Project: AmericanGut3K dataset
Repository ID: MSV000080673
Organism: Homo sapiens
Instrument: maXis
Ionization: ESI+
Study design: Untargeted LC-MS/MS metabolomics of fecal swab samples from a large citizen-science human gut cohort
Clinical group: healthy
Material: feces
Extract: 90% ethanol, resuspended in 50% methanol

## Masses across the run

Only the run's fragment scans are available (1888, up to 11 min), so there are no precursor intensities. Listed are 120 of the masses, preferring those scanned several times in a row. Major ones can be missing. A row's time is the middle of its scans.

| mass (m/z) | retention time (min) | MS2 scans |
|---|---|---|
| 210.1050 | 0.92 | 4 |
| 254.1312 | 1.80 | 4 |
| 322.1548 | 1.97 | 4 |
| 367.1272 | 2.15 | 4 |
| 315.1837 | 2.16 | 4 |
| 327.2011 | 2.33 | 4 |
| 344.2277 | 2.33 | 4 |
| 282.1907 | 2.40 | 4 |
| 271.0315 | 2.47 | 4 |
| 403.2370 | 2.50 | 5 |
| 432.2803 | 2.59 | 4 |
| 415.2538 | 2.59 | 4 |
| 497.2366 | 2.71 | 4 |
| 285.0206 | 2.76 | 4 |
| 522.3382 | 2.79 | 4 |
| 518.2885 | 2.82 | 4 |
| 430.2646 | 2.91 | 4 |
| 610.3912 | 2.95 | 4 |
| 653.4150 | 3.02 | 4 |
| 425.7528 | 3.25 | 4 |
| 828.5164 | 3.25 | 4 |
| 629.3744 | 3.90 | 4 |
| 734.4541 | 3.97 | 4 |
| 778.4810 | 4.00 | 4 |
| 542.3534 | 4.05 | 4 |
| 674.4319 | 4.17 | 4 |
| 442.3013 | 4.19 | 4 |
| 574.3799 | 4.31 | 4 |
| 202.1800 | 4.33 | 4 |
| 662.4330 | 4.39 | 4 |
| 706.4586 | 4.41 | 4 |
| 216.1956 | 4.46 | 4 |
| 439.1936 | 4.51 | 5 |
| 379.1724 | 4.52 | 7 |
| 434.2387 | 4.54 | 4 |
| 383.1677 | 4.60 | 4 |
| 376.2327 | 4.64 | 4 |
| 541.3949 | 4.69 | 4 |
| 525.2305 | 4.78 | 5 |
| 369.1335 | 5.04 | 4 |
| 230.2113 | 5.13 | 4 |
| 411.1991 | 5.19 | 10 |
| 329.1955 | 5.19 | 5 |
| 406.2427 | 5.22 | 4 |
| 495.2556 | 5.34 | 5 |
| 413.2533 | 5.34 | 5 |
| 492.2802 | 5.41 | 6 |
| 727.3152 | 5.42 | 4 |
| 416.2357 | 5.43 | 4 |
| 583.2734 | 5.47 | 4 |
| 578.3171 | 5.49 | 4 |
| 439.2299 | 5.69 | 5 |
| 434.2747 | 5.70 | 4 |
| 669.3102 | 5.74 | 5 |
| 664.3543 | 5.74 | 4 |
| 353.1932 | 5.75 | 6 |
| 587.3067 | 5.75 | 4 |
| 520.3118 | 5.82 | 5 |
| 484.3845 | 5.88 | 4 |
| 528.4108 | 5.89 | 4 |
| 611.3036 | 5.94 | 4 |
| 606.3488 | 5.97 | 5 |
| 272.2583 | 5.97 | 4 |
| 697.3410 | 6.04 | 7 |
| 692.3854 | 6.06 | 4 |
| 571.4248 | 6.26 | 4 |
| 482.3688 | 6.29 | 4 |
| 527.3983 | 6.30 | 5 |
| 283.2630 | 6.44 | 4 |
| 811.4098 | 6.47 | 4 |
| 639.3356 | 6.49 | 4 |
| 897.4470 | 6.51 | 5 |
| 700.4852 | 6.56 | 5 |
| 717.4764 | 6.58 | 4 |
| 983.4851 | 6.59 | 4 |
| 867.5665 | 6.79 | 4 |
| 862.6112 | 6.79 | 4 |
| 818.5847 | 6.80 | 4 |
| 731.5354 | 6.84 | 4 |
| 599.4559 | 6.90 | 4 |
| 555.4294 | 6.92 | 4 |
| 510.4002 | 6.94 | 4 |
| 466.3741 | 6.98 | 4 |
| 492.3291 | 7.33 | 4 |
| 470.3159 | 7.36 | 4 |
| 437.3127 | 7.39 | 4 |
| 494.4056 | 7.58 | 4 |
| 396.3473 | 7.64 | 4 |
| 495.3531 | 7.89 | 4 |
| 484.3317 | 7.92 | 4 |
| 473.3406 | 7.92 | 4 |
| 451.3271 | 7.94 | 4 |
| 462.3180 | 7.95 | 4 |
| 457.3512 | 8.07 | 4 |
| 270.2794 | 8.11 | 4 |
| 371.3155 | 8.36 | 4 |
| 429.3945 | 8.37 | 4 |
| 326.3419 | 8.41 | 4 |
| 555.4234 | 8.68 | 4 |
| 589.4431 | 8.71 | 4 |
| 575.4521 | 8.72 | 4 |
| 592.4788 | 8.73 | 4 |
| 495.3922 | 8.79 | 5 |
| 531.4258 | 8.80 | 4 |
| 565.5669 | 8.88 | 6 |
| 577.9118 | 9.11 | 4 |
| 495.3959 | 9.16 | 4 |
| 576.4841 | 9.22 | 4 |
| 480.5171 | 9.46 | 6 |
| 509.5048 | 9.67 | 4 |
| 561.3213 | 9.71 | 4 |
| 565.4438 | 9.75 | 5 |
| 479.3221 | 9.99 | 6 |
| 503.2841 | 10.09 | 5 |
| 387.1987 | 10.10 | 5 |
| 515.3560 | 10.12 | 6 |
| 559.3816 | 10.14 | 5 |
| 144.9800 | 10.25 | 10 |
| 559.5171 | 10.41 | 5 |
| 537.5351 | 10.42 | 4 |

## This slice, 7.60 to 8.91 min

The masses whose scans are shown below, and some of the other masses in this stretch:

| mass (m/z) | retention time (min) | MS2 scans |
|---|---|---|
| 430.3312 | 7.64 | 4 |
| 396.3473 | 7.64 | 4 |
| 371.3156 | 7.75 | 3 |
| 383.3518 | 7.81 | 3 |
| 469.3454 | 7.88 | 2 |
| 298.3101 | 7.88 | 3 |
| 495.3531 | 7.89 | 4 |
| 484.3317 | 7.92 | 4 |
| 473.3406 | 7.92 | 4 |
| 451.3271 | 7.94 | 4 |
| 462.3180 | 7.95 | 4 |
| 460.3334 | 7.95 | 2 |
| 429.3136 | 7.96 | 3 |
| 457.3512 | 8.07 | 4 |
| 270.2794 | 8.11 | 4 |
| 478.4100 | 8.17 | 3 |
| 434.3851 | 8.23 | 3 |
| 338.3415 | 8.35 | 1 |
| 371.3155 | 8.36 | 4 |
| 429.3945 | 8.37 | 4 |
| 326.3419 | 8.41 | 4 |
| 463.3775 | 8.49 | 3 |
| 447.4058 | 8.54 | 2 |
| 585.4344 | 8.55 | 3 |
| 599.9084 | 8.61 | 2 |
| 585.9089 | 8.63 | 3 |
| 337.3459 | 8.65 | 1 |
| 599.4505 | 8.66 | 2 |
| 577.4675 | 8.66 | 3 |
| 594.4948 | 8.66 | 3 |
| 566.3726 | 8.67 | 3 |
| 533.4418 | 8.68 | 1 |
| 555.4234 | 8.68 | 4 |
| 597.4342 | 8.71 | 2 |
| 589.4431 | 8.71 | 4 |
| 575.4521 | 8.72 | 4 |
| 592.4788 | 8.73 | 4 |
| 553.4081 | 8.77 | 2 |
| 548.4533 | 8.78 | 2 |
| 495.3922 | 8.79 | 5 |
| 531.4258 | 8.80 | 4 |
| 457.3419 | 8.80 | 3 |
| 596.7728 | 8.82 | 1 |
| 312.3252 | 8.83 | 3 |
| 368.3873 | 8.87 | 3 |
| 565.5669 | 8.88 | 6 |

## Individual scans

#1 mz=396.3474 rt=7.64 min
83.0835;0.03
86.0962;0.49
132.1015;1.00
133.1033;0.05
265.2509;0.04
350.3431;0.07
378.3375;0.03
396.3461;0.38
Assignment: Lipid FA 18:1 amide of leucine (C24H45NO3, [M+H]+), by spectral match. Class: N-acyl amide.
Peaks:
396.3461 = precursor
350.3431 = C23H44NO+ (CH2O2 lost)
265.2509 = C18H33O+
132.1015 = C6H14NO2+
86.0962 = C5H12N+

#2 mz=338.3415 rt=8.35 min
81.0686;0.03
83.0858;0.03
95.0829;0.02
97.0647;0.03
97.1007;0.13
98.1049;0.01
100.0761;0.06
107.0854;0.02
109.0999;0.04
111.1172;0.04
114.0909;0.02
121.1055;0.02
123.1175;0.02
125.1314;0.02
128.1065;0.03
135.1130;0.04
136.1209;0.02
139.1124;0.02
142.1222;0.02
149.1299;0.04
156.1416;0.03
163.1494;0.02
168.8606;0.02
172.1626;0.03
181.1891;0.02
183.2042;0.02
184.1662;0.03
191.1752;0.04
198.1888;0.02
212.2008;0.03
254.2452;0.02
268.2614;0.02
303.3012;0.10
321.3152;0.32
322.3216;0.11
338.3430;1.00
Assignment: C22H44NO+; most likely C22H43NO as [M+H]+. No structure assigned. Likely class: Fatty Acyls.
Peaks:
338.3430 = precursor
321.3152 = C22H41O+ (NH3 lost)
268.2614 = C17H34NO+ (C5H10 lost)
212.2008 = C13H26NO+
142.1222 = C8H16NO+
139.1124 = C9H15O+
128.1065 = C7H14NO+
125.1314 = C9H17+
123.1175 = C9H15+
114.0909 = C6H12NO+
111.1172 = C8H15+
109.0999 = C8H13+
107.0854 = C8H11+
100.0761 = C5H10NO+
97.1007 = C7H13+
97.0647 = C6H9O+
83.0858 = C6H11+

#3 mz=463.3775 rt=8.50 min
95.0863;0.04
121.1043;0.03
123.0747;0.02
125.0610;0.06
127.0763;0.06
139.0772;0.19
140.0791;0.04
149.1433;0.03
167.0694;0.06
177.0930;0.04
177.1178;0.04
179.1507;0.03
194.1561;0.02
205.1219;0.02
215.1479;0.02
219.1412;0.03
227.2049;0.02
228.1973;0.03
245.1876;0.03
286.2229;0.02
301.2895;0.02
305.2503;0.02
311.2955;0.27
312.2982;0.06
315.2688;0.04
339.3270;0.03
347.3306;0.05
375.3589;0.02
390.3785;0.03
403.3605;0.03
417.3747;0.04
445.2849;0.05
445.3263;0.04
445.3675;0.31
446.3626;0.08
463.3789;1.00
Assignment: Composition C29H51O4+; not identified further.
Possible structures for C29H50O4 [M+H]+ (probability):
Alpha-Tocospiro A, CC(=O)C1(O)C(C)=C(C)C(=O)C12CCC(C)(CCCC(C)CCCC(C)CCCC(C)C)O2: 0.14
(3beta,22R,23R,24S)-3,22,23-Trihydroxystigmastan-6-one, CCC(C(C)C)C(O)C(O)C(C)C1CCC2C3CC(=O)C4CC(O)CCC4(C)C3CCC12C: 0.05
other: 0.81
Peaks:
463.3789 = precursor
445.3675 = C29H49O3+ (H2O lost)
375.3589 = C26H47O+ (C3H4O3 lost)
347.3306 = C24H43O+
339.3270 = C22H43O2+
315.2688 = C22H35O+
311.2955 = C20H39O2+
301.2895 = C22H37+
205.1219 = C13H17O2+
167.0694 = C9H11O3+
95.0863 = C7H11+

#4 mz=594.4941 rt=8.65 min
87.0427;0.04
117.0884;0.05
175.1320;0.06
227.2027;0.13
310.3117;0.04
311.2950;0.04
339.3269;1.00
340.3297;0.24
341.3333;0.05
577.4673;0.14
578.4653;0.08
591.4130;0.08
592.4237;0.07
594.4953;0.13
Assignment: C32H68NO8+; most likely C32H64O8 as [M+NH4]+. No structure assigned. Some main peaks are unassigned, so the spectrum may be mixed.

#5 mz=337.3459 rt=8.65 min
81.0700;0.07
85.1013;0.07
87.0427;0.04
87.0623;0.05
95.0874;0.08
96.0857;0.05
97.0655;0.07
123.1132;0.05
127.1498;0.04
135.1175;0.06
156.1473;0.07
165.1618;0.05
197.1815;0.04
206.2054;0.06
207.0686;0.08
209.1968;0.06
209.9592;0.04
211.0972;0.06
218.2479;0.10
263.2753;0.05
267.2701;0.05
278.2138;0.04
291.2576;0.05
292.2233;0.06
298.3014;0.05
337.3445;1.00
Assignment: Tentative composition C23H45O+. A better scan would help confirm this.

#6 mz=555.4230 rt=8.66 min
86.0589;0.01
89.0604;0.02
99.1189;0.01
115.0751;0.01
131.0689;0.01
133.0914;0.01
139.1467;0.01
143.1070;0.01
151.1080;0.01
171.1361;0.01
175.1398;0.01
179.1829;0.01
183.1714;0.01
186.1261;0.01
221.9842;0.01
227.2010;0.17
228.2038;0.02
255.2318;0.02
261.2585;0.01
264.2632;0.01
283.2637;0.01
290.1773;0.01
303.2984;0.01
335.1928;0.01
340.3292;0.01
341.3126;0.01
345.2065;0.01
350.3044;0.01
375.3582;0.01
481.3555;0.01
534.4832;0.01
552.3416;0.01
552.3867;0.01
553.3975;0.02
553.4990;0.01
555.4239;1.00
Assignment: Tentative composition C30H60NaO7+.
Peaks:
555.4239 = precursor
375.3582 = C24H48NaO+
283.2637 = C18H35O2+
261.2585 = C19H33+
255.2318 = C16H31O2+
227.2010 = C14H27O2+
151.1080 = C8H16NaO+
143.1070 = C8H15O2+
115.0751 = C6H11O2+

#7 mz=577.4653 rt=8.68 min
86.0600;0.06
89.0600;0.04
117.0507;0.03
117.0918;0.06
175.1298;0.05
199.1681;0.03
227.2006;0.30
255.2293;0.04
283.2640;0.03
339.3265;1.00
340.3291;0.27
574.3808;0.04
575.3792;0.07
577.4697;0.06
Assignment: Appears at about the same time as scan 4, and together they fit one molecule, C32H64O8, as [M+NH4]+ there and [M+H]+ here. The ion is then C32H65O8+.
Possible structures for C32H64O8 [M+H]+ (probability):
CCCCCCCCCCCCCCCCCCCC(=O)OCCOCCOCCOCCOCCOCCO (in silico): 0.21
other: 0.79
Peaks:
577.4697 = precursor
339.3265 = C22H43O2+
227.2006 = C14H27O2+
117.0918 = C6H13O2+

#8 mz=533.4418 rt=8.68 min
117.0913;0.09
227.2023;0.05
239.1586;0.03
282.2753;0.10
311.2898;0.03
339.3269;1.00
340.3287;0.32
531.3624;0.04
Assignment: C30H61O7+; most likely C30H60O7 as [M+H]+. No structure assigned. A better scan would help confirm this.
Possible structures for C30H60O7 [M+H]+ (probability):
CCCCCCCCCCCCCCCCCCCC(=O)OCCOCCOCCOCCOCCO (in silico): 0.18
other: 0.82
Peaks:
339.3269 = C22H43O2+
117.0913 = C6H13O2+

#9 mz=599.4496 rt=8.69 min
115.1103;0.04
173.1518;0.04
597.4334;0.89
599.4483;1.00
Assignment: Comes out with scan 4, and the two masses fit one molecule, C32H64O8, as [M+NH4]+ there and [M+Na]+ here. So this ion is probably C32H64NaO8+.

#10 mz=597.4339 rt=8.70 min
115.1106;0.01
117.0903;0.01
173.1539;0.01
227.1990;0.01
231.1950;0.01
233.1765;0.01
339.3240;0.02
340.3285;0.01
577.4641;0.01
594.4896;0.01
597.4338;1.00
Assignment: Tentative composition C32H62NaO8+. Another ion of the same compound would help confirm this.
Peaks:
597.4338 = precursor
339.3240 = C22H43O2+
231.1950 = C13H27O3+
227.1990 = C14H27O2+
173.1539 = C10H21O2+
117.0903 = C6H13O2+
115.1106 = C7H15O+

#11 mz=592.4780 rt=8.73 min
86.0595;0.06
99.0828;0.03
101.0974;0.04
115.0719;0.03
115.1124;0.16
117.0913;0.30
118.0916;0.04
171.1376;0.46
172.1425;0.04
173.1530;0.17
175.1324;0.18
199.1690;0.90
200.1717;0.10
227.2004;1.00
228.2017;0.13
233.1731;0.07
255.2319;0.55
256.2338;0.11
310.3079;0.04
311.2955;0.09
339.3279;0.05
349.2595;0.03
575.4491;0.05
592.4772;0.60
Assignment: Tentative composition C32H66NO8+. Another ion of the same compound would help confirm this.
Peaks:
592.4772 = precursor
575.4491 = C32H63O8+ (NH3 lost)
311.2955 = C20H39O2+
255.2319 = C16H31O2+
233.1731 = C12H25O4+
227.2004 = C14H27O2+
199.1690 = C12H23O2+
175.1324 = C9H19O3+
173.1530 = C10H21O2+
171.1376 = C10H19O2+
117.0913 = C6H13O2+
115.1124 = C7H15O+

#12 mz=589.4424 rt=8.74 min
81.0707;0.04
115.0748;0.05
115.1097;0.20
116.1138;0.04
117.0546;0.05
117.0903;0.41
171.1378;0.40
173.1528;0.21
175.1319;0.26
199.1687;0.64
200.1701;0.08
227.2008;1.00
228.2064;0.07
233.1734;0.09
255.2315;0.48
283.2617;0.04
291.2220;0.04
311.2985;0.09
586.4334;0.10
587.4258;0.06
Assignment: Tentative composition C36H61O6+. A better scan would help confirm this.
Peaks:
255.2315 = C16H31O2+
233.1734 = C12H25O4+
227.2008 = C14H27O2+
199.1687 = C12H23O2+
175.1319 = C9H19O3+
173.1528 = C10H21O2+
171.1378 = C10H19O2+
117.0903 = C6H13O2+
117.0546 = C5H9O3+
115.0748 = C6H11O2+
81.0707 = C6H9+

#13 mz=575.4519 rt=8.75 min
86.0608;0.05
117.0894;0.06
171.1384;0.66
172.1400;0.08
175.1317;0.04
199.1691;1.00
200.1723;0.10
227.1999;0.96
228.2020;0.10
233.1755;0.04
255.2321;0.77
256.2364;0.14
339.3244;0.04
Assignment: Tentative composition C32H63O8+.
Possible structures for C32H62O8 [M+H]+ (probability):
CCCCCCCCCCCCCC(=O)OCCOCCOCCOCCOCCOC(=O)CCCCCCC (in silico): 0.16
other: 0.84
Peaks:
255.2321 = C16H31O2+
233.1755 = C12H25O4+
227.1999 = C14H27O2+
199.1691 = C12H23O2+
175.1317 = C9H19O3+
171.1384 = C10H19O2+

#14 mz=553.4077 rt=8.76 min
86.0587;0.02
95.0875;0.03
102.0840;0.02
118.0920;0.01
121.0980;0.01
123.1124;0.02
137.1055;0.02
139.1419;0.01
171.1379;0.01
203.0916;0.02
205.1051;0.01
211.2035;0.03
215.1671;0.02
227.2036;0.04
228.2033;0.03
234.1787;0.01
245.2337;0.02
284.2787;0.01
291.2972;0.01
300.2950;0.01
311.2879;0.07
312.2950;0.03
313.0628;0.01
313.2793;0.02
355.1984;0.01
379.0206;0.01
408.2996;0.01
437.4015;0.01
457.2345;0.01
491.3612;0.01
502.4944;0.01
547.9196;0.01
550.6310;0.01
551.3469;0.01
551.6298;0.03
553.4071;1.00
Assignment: Composition C30H58NaO7+; not identified further. Another ion of the same compound would help confirm this.

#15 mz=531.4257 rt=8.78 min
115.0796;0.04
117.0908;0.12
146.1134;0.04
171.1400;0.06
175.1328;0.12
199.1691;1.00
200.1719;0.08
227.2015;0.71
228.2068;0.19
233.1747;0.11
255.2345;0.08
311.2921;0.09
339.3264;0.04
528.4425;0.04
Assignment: Tentative composition C30H59O7+.
Possible structures for C30H58O7 [M+H]+ (probability):
CCCCCCCCCCCC(=O)OCCOCCOCCOCCOC(=O)CCCCCCCCC: 0.48
other: 0.52
Peaks:
339.3264 = C22H43O2+
311.2921 = C20H39O2+
233.1747 = C12H25O4+
227.2015 = C14H27O2+
199.1691 = C12H23O2+
175.1328 = C9H19O3+
117.0908 = C6H13O2+

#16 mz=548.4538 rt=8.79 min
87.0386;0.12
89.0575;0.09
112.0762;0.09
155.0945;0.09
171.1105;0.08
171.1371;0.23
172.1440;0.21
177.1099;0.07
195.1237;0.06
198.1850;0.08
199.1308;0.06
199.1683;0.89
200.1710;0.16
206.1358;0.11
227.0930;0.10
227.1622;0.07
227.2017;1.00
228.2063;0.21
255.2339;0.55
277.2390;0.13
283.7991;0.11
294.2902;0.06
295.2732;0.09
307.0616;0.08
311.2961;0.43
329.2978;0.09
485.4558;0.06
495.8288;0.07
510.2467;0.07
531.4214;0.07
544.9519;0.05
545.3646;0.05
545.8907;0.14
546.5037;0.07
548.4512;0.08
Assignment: Tentative composition C30H62NO7+. A better scan would help confirm this.

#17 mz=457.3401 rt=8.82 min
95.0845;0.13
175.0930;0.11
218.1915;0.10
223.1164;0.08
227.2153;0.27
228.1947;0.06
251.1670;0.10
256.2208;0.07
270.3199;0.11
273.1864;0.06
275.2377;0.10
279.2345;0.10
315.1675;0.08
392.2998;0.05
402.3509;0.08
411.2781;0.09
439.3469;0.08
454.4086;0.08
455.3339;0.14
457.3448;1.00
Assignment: Tentative composition C28H45N2O3+. A better scan would help confirm this.

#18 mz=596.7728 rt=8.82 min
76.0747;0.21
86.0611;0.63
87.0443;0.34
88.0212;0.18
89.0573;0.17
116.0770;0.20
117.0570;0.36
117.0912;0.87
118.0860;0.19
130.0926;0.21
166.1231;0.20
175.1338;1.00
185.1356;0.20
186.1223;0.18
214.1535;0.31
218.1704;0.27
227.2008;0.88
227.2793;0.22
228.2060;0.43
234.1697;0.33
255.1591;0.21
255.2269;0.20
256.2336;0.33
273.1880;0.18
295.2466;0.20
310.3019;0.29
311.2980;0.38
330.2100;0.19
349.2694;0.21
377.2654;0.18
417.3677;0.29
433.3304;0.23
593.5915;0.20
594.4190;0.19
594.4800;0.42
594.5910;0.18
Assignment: Small ions: 166.1231 C10H16NO+, 118.0860 C5H12NO2+, 117.0912 C6H13O2+, 87.0443 C4H7O2+, 76.0747 C3H10NO+.

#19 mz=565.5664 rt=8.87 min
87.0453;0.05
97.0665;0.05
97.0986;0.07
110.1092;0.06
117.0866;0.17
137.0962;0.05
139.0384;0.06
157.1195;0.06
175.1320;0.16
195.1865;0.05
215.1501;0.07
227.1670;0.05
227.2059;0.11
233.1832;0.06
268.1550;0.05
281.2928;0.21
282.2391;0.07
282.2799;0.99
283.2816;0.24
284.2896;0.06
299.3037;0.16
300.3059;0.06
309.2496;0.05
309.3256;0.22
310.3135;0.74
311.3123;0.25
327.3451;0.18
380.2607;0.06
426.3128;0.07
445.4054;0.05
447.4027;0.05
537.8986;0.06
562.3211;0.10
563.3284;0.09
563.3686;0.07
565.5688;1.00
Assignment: Tentative composition C36H73N2O2+.

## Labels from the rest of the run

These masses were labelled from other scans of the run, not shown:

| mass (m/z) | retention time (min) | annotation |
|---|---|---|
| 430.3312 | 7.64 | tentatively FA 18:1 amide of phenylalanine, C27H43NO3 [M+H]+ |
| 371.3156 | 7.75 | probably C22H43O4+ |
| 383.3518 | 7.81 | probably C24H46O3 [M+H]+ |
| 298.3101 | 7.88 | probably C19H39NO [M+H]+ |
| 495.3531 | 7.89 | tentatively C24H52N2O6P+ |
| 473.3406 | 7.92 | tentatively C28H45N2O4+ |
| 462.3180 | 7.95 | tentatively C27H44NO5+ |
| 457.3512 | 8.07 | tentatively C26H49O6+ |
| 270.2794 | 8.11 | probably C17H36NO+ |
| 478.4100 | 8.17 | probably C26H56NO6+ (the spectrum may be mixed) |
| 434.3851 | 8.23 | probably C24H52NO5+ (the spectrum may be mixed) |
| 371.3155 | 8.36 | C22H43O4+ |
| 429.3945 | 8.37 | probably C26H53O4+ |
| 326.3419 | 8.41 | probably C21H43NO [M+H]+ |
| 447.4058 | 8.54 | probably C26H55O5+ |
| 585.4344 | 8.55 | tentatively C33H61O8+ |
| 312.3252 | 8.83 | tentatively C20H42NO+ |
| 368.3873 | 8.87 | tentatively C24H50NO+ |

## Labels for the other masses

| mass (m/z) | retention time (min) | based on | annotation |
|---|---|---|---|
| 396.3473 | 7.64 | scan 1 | putatively FA 18:1 amide of leucine, C24H45NO3 [M+H]+ |
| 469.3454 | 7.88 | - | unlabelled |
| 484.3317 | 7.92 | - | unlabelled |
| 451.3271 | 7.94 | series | likely a PEG-type polymer or detergent, one of a series with steps of C2H4O |
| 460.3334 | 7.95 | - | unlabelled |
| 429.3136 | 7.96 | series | likely a PEG-type polymer or detergent, one of a series with steps of C2H4O |
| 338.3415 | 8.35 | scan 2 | probably C22H43NO [M+H]+ |
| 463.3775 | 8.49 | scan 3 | C29H51O4+ |
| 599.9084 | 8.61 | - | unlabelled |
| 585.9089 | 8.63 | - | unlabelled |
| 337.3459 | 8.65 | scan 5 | tentatively C23H45O+ |
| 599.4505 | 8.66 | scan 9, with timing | probably [M+Na]+ of the molecule that gives 577.4675 (C32H64O8) |
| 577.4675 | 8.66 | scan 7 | probably C32H64O8 [M+H]+ |
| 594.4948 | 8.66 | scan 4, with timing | probably [M+NH4]+ of the molecule that gives 577.4675 (C32H64O8) |
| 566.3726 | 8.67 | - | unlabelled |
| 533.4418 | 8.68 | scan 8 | probably C30H60O7 [M+H]+ |
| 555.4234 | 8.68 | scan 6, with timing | probably [M+Na]+ of the molecule that gives 533.4418 (C30H60O7) |
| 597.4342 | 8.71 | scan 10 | tentatively C32H62NaO8+ |
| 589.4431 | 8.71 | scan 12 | tentatively C36H61O6+ |
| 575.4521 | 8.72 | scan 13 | tentatively C32H63O8+ |
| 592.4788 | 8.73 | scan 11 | tentatively C32H66NO8+ |
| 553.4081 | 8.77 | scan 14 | probably C30H58NaO7+ |
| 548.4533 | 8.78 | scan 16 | tentatively C30H62NO7+ |
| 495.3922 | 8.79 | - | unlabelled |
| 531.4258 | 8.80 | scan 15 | tentatively C30H59O7+ |
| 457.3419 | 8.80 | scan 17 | tentatively C28H45N2O3+ |
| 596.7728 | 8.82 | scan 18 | unlabelled |
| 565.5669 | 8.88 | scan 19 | tentatively C36H73N2O2+ |

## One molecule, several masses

- At 8.66 min, 3 masses probably come from one molecule, C32H64O8: 577.4675 [M+H]+, 599.4505 [M+Na]+ and 594.4948 [M+NH4]+.
- At 8.68 min, 2 masses probably come from one molecule, C30H60O7: 533.4418 [M+H]+ and 555.4234 [M+Na]+.